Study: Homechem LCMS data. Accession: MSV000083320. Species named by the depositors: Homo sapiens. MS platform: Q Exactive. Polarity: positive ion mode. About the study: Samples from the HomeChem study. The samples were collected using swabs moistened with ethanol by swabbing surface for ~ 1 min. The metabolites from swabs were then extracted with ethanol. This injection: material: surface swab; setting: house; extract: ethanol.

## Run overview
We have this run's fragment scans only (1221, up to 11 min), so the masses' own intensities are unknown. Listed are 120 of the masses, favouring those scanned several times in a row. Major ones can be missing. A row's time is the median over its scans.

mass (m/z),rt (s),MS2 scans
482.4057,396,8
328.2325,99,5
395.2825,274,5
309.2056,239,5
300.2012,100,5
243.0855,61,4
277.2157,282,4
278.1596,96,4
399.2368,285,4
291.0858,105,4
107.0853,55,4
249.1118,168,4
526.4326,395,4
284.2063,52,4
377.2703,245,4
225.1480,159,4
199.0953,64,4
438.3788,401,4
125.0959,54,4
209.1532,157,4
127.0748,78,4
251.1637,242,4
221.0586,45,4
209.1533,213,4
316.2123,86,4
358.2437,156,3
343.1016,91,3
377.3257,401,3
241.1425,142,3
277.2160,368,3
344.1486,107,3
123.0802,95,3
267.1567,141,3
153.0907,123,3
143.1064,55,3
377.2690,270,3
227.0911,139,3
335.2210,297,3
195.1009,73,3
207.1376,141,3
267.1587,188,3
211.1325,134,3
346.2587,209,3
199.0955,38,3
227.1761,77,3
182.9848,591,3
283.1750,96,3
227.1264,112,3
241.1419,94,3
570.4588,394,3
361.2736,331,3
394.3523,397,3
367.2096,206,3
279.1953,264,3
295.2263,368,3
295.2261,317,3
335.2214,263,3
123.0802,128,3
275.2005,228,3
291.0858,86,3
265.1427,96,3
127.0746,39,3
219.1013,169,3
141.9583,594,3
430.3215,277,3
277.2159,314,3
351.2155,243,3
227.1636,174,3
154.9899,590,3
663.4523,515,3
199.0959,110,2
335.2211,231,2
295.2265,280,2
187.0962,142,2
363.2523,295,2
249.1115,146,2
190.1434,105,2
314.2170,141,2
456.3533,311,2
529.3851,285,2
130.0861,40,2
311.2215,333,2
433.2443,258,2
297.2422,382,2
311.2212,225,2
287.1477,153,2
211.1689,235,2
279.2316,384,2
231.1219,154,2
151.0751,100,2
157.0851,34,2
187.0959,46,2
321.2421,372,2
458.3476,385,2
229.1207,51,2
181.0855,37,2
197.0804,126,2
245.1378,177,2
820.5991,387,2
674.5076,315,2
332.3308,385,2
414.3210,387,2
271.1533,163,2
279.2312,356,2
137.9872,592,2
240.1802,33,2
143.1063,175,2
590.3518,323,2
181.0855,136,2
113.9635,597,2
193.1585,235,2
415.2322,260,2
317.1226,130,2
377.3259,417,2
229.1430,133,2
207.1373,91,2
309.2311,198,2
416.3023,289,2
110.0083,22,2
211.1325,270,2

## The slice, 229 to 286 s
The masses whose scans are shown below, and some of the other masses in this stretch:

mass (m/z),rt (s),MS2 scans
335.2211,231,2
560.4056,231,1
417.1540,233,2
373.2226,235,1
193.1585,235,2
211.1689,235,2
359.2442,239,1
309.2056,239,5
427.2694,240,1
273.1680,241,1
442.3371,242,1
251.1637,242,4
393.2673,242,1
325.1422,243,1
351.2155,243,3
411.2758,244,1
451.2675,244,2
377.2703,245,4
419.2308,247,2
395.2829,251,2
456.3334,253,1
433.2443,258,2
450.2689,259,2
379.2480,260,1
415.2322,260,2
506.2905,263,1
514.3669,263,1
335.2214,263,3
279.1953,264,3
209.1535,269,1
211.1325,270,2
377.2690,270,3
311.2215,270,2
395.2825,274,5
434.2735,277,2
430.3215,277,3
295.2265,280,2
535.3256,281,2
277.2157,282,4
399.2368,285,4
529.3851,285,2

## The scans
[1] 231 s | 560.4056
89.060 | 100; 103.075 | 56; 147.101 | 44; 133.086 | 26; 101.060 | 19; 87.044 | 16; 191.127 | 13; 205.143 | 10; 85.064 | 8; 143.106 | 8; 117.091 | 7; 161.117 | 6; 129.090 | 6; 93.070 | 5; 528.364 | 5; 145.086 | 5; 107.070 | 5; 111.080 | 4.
Tentative formulas, best first: C30H59NO6P+ 0.60. If right, neutral C30H58NO6P, [M+H]+. Under C30H59NO6P+: assigned ions: 161.117 C8H17O3+, 147.101 C7H15O3+, 145.086 C7H13O3+, 143.106 C8H15O2+, 129.090 C7H13O2+, 117.091 C6H13O2+, 111.080 C7H11O+, 107.070 C4H11O3+, 103.075 C5H11O2+, 101.060 C5H9O2+, 93.070 C7H9+, 87.044 C4H7O2+, 85.064 C5H9O+.

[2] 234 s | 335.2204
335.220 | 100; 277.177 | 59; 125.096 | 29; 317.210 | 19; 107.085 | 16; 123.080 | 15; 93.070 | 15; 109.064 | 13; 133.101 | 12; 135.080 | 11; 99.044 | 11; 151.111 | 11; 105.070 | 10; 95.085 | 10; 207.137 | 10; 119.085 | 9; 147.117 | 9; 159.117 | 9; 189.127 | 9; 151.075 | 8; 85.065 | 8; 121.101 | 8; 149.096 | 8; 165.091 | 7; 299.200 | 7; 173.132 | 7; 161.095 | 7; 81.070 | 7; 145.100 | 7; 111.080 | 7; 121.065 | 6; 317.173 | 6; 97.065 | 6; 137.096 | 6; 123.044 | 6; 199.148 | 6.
Tentative composition C20H31O4+. A better scan would help confirm this.
Annotated peaks:
  335.220 = precursor
  317.210 = C20H29O3+ (loss of H2O)
  299.200 = C20H27O2+ (loss of 2 H2O)
  207.137 = C13H19O2+ (loss of C7H12O2)
  199.148 = C15H19+ (loss of C5H12O4)
  189.127 = C13H17O+ (loss of C7H14O3)
  173.132 = C13H17+ (loss of C7H14O4)
  165.091 = C10H13O2+ (loss of C10H18O2)
  161.095 = C11H13O+ (loss of C9H18O3)
  159.117 = C12H15+ (loss of C8H16O4)
  151.111 = C10H15O+ (loss of C10H16O3)
  151.075 = C9H11O2+ (loss of C11H20O2)
  149.096 = C10H13O+ (loss of C10H18O3)
  147.117 = C11H15+ (loss of C9H16O4)
  145.100 = C11H13+ (loss of C9H18O4)
  137.096 = C9H13O+ (loss of C11H18O3)
  135.080 = C9H11O+
  133.101 = C10H13+
  125.096 = C8H13O+
  123.080 = C8H11O+
  123.044 = C7H7O2+
  121.101 = C9H13+
  121.065 = C8H9O+
  119.085 = C9H11+
  111.080 = C7H11O+
  109.064 = C7H9O+
  107.085 = C8H11+
  105.070 = C8H9+
  99.044 = C5H7O2+
  97.065 = C6H9O+
  95.085 = C7H11+
  93.070 = C7H9+
  85.065 = C5H9O+
  81.070 = C6H9+

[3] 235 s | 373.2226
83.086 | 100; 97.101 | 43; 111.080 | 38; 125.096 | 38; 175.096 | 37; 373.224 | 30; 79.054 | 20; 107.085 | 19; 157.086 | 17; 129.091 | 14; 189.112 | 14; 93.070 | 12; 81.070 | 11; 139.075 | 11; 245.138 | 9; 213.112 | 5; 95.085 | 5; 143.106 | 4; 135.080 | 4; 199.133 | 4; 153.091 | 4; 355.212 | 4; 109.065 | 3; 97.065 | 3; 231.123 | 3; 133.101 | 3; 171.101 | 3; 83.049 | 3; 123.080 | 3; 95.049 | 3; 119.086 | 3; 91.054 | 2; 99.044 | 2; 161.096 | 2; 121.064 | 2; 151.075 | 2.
Tentative composition C19H33O7+. A better scan would help confirm this.
Annotated peaks:
  373.224 = precursor
  245.138 = C12H21O5+ (loss of C7H12O2)
  213.112 = C11H17O4+ (loss of C8H16O3)
  199.133 = C11H19O3+ (loss of C8H14O4)
  189.112 = C9H17O4+ (loss of C10H16O3)
  175.096 = C8H15O4+ (loss of C11H18O3)
  157.086 = C8H13O3+
  143.106 = C8H15O2+
  139.075 = C8H11O2+
  135.080 = C9H11O+
  129.091 = C7H13O2+
  125.096 = C8H13O+
  111.080 = C7H11O+
  107.085 = C8H11+
  97.101 = C7H13+
  95.085 = C7H11+
  93.070 = C7H9+
  83.086 = C6H11+
  81.070 = C6H9+
  79.054 = C6H7+

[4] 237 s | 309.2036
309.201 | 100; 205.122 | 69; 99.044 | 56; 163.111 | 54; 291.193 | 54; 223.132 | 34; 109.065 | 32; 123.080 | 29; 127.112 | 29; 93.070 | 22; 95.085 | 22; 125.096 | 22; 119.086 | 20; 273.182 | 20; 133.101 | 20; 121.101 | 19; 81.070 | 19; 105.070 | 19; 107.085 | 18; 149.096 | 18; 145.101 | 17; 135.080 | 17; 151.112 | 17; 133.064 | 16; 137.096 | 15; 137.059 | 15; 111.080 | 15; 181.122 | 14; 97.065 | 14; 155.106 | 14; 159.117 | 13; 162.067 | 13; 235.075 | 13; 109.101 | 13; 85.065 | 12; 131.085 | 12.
Losses from the precursor: H2O to 291.193, 2 H2O to 273.182. Fragments with one fitting formula: 155.106 C9H15O2+, 133.101 C10H13+, 131.085 C10H11+, 127.112 C8H15O+, 125.096 C8H13O+, 111.080 C7H11O+, 109.101 C8H13+, 109.065 C7H9O+, 107.085 C8H11+, 105.070 C8H9+, 99.044 C5H7O2+, 97.065 C6H9O+, 95.085 C7H11+, 93.070 C7H9+, 85.065 C5H9O+, 81.070 C6H9+. Tentative formulas, best first: C16H30NaO4+ 0.14.

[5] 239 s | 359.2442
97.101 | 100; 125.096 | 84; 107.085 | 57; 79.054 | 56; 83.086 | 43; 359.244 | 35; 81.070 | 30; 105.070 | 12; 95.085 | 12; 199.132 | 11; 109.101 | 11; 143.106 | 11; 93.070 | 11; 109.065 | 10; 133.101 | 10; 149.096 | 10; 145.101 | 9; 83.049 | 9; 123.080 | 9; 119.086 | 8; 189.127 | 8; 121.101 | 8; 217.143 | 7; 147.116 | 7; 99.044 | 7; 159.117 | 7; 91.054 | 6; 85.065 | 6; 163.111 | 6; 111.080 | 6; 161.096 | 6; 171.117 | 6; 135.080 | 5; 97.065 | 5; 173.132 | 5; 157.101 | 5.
Fragments with one fitting formula: 171.117 C13H15+, 159.117 C12H15+, 149.096 C10H13O+, 147.116 C11H15+, 145.101 C11H13+, 143.106 C8H15O2+, 133.101 C10H13+, 125.096 C8H13O+, 123.080 C8H11O+, 121.101 C9H13+, 119.086 C9H11+, 111.080 C7H11O+, 109.101 C8H13+, 109.065 C7H9O+, 107.085 C8H11+, 105.070 C8H9+, 99.044 C5H7O2+, 97.101 C7H13+, 95.085 C7H11+, 93.070 C7H9+, 91.054 C7H7+, 85.065 C5H9O+, 83.086 C6H11+, 83.049 C5H7O+, 81.070 C6H9+, 79.054 C6H7+.

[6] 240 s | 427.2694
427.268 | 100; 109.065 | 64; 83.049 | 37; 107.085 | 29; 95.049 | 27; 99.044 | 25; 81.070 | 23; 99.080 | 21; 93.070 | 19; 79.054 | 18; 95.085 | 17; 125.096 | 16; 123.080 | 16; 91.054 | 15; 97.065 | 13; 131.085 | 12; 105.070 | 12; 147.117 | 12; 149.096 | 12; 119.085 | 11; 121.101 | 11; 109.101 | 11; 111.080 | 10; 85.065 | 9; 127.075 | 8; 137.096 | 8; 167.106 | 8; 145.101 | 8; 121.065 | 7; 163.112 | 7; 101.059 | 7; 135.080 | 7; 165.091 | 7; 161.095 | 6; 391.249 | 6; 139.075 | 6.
Tentative formulas, best first: C24H35N4O3+ 0.59; C23H39O7+ 0.23. If right, neutral C24H34N4O3, [M+H]+. Under C24H35N4O3+: fragment formulas: 391.249 C24H31N4O+, 167.106 C10H15O2+, 165.091 C10H13O2+, 163.112 C11H15O+, 161.095 C11H13O+, 149.096 C10H13O+, 147.117 C11H15+, 145.101 C11H13+, 139.075 C8H11O2+, 137.096 C9H13O+, 135.080 C9H11O+, 131.085 C10H11+, 127.075 C7H11O2+, 125.096 C8H13O+, 123.080 C8H11O+, 121.101 C9H13+, 121.065 C8H9O+, 119.085 C9H11+, 111.080 C7H11O+, 109.101 C8H13+, 109.065 C7H9O+, 107.085 C8H11+, 105.070 C8H9+, 101.059 C5H9O2+, 99.080 C6H11O+, 99.044 C5H7O2+, 97.065 C6H9O+, 95.085 C7H11+, 95.049 C6H7O+, 93.070 C7H9+, 91.054 C7H7+, 85.065 C5H9O+, 83.049 C5H7O+, 81.070 C6H9+, 79.054 C6H7+. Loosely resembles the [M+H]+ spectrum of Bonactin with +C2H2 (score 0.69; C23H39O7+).

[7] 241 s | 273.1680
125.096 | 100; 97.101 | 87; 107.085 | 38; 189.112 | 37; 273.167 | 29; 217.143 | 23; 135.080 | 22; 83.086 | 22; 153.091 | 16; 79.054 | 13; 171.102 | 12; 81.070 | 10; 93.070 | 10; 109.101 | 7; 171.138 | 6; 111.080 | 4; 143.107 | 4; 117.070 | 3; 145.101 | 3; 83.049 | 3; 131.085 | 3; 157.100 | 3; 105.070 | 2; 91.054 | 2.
Ion C14H25O5+, likely [M+H]+ of C14H24O5; structure open.
Annotated peaks:
  273.167 = precursor
  217.143 = C11H21O4+ (loss of C3H4O)
  189.112 = C9H17O4+ (loss of C5H8O)
  171.138 = C10H19O2+ (loss of C4H6O3)
  171.102 = C9H15O3+ (loss of C5H10O2)
  153.091 = C9H13O2+ (loss of C5H12O3)
  135.080 = C9H11O+
  125.096 = C8H13O+ (loss of C6H12O4)
  111.080 = C7H11O+ (loss of C7H14O4)
  109.101 = C8H13+ (loss of C6H12O5)
  107.085 = C8H11+ (loss of C6H14O5)
  97.101 = C7H13+ (loss of C7H12O5)
  93.070 = C7H9+ (loss of C7H16O5)
  83.086 = C6H11+ (loss of C8H14O5)
  81.070 = C6H9+ (loss of C8H16O5)
  79.054 = C6H7+ (loss of C8H18O5)

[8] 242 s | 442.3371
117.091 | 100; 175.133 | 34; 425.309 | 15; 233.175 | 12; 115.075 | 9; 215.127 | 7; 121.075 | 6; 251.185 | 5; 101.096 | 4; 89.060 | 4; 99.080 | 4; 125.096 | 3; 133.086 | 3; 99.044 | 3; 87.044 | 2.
[M+NH4]+ of C21H44O8, probably PPG (7), CC(O)COC(C)COC(C)COC(C)COC(C)COC(C)COC(C)CO. Class: Organooxygen compounds.
Chance of each structure for C21H44O8 [M+NH4]+:
  PPG (7), CC(O)COC(C)COC(C)COC(C)COC(C)COC(C)COC(C)CO, p=0.75
  CC(O)COCC(C)OCC(C)OCC(C)OCC(C)OCC(C)OCC(C)O, p=0.04
  other, p=0.21
Annotated peaks:
  425.309 = C21H45O8+ (loss of NH3)
  251.185 = C12H27O5+ (loss of C9H21NO3)
  233.175 = C12H25O4+
  215.127 = C11H19O4+
  175.133 = C9H19O3+
  117.091 = C6H13O2+
  115.075 = C6H11O2+
  101.096 = C6H13O+
  89.060 = C4H9O2+ (*COC(C)CO)

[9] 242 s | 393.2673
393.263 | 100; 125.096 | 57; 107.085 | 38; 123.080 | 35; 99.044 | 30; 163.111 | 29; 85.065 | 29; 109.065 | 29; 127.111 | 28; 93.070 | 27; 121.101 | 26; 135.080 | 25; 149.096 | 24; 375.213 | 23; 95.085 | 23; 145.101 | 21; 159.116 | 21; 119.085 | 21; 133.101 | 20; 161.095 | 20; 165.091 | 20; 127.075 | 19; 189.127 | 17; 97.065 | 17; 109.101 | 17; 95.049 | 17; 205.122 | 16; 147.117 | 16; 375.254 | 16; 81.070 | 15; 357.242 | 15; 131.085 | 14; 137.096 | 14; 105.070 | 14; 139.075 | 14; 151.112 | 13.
Tentative formulas, best first: C20H41O5S+ 0.59; C21H37N4OS+ 0.15. If right, neutral C20H40O5S, [M+H]+. Under C20H41O5S+: fragment formulas: 205.122 C13H17O2+, 189.127 C13H17O+, 165.091 C10H13O2+, 163.111 C11H15O+, 161.095 C11H13O+, 159.116 C12H15+, 151.112 C10H15O+, 149.096 C10H13O+, 147.117 C11H15+, 145.101 C11H13+, 139.075 C8H11O2+, 137.096 C9H13O+, 135.080 C9H11O+, 133.101 C10H13+, 131.085 C10H11+, 127.111 C8H15O+, 127.075 C7H11O2+, 125.096 C8H13O+, 123.080 C8H11O+, 121.101 C9H13+, 119.085 C9H11+, 109.101 C8H13+, 109.065 C7H9O+, 107.085 C8H11+, 105.070 C8H9+, 99.044 C5H7O2+, 97.065 C6H9O+, 95.085 C7H11+, 95.049 C6H7O+, 93.070 C7H9+, 85.065 C5H9O+, 81.070 C6H9+.

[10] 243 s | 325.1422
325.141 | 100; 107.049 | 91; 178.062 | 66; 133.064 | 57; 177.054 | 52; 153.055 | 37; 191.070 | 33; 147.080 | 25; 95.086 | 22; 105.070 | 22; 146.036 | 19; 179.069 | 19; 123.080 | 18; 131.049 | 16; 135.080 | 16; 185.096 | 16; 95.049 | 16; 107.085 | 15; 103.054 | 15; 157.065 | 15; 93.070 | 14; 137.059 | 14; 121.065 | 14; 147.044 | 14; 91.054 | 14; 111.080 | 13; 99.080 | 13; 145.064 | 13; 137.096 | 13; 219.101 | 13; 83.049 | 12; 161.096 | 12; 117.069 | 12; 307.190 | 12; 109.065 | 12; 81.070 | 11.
The ion is C20H21O4+. A better scan would help confirm this.
Annotated peaks:
  325.141 = precursor
  219.101 = C13H15O3+ (loss of C7H6O)
  191.070 = C11H11O3+ (loss of C9H10O)
  185.096 = C13H13O+ (loss of C7H8O3)
  179.069 = C10H11O3+ (loss of C10H10O)
  178.062 = C10H10O3+•
  177.054 = C10H9O3+ (loss of C10H12O)
  161.096 = C11H13O+ (loss of C9H8O3)
  157.065 = C11H9O+ (loss of C9H12O3)
  153.055 = C8H9O3+ (loss of C12H12O)
  147.080 = C10H11O+ (loss of C10H10O3)
  147.044 = C9H7O2+ (loss of C11H14O2)
  146.036 = C9H6O2+•
  145.064 = C10H9O+ (loss of C10H12O3)
  137.096 = C9H13O+ (loss of C11H8O3)
  137.059 = C8H9O2+ (loss of C12H12O2)
  135.080 = C9H11O+ (loss of C11H10O3)
  133.064 = C9H9O+ (loss of C11H12O3)
  131.049 = C9H7O+ (loss of C11H14O3)
  123.080 = C8H11O+
  121.065 = C8H9O+
  117.069 = C9H9+
  111.080 = C7H11O+
  109.065 = C7H9O+
  107.085 = C8H11+
  107.049 = C7H7O+
  105.070 = C8H9+
  103.054 = C8H7+
  99.080 = C6H11O+
  95.086 = C7H11+
  95.049 = C6H7O+
  93.070 = C7H9+
  91.054 = C7H7+
  83.049 = C5H7O+
  81.070 = C6H9+

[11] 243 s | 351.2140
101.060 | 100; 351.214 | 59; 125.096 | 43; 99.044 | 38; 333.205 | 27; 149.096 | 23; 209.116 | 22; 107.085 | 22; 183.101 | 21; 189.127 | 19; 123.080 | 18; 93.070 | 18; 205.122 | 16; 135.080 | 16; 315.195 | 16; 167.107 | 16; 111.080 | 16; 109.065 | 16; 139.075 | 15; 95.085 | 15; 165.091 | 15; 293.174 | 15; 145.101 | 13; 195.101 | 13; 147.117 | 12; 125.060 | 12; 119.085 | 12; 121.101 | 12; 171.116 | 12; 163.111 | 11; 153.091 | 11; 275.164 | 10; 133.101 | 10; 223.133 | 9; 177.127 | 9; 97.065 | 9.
Fragments with one fitting formula: 171.116 C13H15+, 167.107 C10H15O2+, 149.096 C10H13O+, 147.117 C11H15+, 145.101 C11H13+, 139.075 C8H11O2+, 135.080 C9H11O+, 133.101 C10H13+, 125.096 C8H13O+, 125.060 C7H9O2+, 123.080 C8H11O+, 121.101 C9H13+, 119.085 C9H11+, 111.080 C7H11O+, 109.065 C7H9O+, 107.085 C8H11+, 101.060 C5H9O2+, 99.044 C5H7O2+, 97.065 C6H9O+, 95.085 C7H11+, 93.070 C7H9+. Tentative formulas, best first: C18H32NaO5+ 0.12.

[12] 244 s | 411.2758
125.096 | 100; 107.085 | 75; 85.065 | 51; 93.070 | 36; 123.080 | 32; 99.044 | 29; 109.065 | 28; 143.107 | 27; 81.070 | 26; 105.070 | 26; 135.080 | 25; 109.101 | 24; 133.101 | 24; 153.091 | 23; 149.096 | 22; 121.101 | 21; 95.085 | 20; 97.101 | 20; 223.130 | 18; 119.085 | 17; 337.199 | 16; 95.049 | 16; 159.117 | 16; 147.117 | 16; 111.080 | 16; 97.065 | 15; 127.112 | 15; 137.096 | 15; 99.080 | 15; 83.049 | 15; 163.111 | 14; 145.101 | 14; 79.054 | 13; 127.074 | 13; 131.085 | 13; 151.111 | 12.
Fragments with one fitting formula: 163.111 C11H15O+, 159.117 C12H15+, 153.091 C9H13O2+, 151.111 C10H15O+, 149.096 C10H13O+, 147.117 C11H15+, 145.101 C11H13+, 143.107 C8H15O2+, 137.096 C9H13O+, 135.080 C9H11O+, 133.101 C10H13+, 131.085 C10H11+, 127.112 C8H15O+, 125.096 C8H13O+, 123.080 C8H11O+, 121.101 C9H13+, 119.085 C9H11+, 111.080 C7H11O+, 109.101 C8H13+, 109.065 C7H9O+, 107.085 C8H11+, 105.070 C8H9+, 99.080 C6H11O+, 99.044 C5H7O2+, 97.101 C7H13+, 97.065 C6H9O+, 95.085 C7H11+, 95.049 C6H7O+, 93.070 C7H9+, 85.065 C5H9O+, 83.049 C5H7O+, 81.070 C6H9+, 79.054 C6H7+. Tentative formulas, best first: C24H35N4O2+ 0.46.

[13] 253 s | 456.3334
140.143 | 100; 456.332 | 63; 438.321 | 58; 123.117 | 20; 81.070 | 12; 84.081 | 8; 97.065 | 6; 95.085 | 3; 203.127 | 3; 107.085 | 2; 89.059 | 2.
Ion C25H46NO6+, likely [M+H]+ of C25H45NO6; structure open. Class: Fatty Acyls.
Annotated peaks:
  456.332 = precursor
  438.321 = C25H44NO5+ (loss of H2O)
  140.143 = C9H18N+
  123.117 = C9H15+
  97.065 = C6H9O+
  84.081 = C5H10N+
  81.070 = C6H9+

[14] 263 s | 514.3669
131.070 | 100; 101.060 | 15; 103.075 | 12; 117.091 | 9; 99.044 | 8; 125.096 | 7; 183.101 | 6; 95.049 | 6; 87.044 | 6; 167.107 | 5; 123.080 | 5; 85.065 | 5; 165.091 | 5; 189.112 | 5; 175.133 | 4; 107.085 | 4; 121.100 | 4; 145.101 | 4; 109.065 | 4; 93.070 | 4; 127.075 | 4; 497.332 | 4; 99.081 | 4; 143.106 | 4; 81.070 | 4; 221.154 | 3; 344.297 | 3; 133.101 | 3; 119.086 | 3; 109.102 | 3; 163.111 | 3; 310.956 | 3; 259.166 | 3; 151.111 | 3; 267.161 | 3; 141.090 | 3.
Fragments with one fitting formula: 131.070 C6H11O3+, 125.096 C8H13O+, 123.080 C8H11O+, 117.091 C6H13O2+, 103.075 C5H11O2+, 101.060 C5H9O2+, 99.044 C5H7O2+, 95.049 C6H7O+, 87.044 C4H7O2+, 85.065 C5H9O+.

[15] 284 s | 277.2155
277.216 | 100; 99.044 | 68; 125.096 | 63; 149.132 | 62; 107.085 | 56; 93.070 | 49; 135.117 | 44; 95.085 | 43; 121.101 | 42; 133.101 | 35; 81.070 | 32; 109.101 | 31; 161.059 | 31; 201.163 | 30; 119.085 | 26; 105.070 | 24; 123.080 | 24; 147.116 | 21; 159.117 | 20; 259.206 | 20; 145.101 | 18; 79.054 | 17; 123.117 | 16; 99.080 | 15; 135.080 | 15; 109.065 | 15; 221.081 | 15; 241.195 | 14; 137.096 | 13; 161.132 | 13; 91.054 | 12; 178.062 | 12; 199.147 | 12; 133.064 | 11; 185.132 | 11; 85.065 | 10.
The ion is C18H29O2+. Class: Prenol lipids.
Annotated peaks:
  277.216 = precursor
  259.206 = C18H27O+ (loss of H2O)
  241.195 = C18H25+ (loss of 2 H2O)
  201.163 = C15H21+ (loss of C3H8O2)
  199.147 = C15H19+
  161.132 = C12H17+ (loss of C6H12O2)
  159.117 = C12H15+ (loss of C6H14O2)
  149.132 = C11H17+ (loss of C7H12O2)
  147.116 = C11H15+ (loss of C7H14O2)
  145.101 = C11H13+ (loss of C7H16O2)
  137.096 = C9H13O+ (loss of C9H16O)
  135.117 = C10H15+ (loss of C8H14O2)
  135.080 = C9H11O+ (loss of C9H18O)
  133.101 = C10H13+ (loss of C8H16O2)
  133.064 = C9H9O+ (loss of C9H20O)
  125.096 = C8H13O+ (loss of C10H16O)
  123.117 = C9H15+ (loss of C9H14O2)
  123.080 = C8H11O+ (loss of C10H18O)
  121.101 = C9H13+ (loss of C9H16O2)
  119.085 = C9H11+ (loss of C9H18O2)
  109.101 = C8H13+ (loss of C10H16O2)
  109.065 = C7H9O+ (loss of C11H20O)
  107.085 = C8H11+ (loss of C10H18O2)
  105.070 = C8H9+ (loss of C10H20O2)
  99.080 = C6H11O+ (loss of C12H18O)
  99.044 = C5H7O2+ (loss of C13H22)
  95.085 = C7H11+ (loss of C11H18O2)
  93.070 = C7H9+ (loss of C11H20O2)
  91.054 = C7H7+ (loss of C11H22O2)
  85.065 = C5H9O+ (loss of C13H20O)
  81.070 = C6H9+ (loss of C12H20O2)
  79.054 = C6H7+ (loss of C12H22O2)

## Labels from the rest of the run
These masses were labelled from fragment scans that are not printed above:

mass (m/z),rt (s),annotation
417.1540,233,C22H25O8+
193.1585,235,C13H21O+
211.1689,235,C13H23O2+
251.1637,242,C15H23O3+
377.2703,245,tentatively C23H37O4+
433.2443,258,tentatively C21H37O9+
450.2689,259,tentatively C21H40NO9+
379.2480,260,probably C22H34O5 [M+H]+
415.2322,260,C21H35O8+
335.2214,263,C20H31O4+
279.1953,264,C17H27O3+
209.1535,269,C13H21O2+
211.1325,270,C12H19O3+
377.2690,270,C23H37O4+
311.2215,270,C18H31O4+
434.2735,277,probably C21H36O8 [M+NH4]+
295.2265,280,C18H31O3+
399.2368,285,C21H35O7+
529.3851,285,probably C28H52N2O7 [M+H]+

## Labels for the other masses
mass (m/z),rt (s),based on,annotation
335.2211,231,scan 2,tentatively C20H31O4+
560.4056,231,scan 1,no label
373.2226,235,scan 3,tentatively C19H33O7+
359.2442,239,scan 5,no label
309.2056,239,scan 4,no label
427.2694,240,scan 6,no label
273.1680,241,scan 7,probably C14H24O5 [M+H]+
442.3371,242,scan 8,"likely PPG (7), C21H44O8 [M+NH4]+, usually a lab contaminant"
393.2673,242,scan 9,no label
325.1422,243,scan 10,probably C20H21O4+
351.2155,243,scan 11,no label
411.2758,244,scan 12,no label
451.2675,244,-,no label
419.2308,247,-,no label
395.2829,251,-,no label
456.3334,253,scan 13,probably C25H45NO6 [M+H]+
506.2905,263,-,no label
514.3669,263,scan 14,no label
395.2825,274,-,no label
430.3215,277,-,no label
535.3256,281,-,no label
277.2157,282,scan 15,C18H29O2+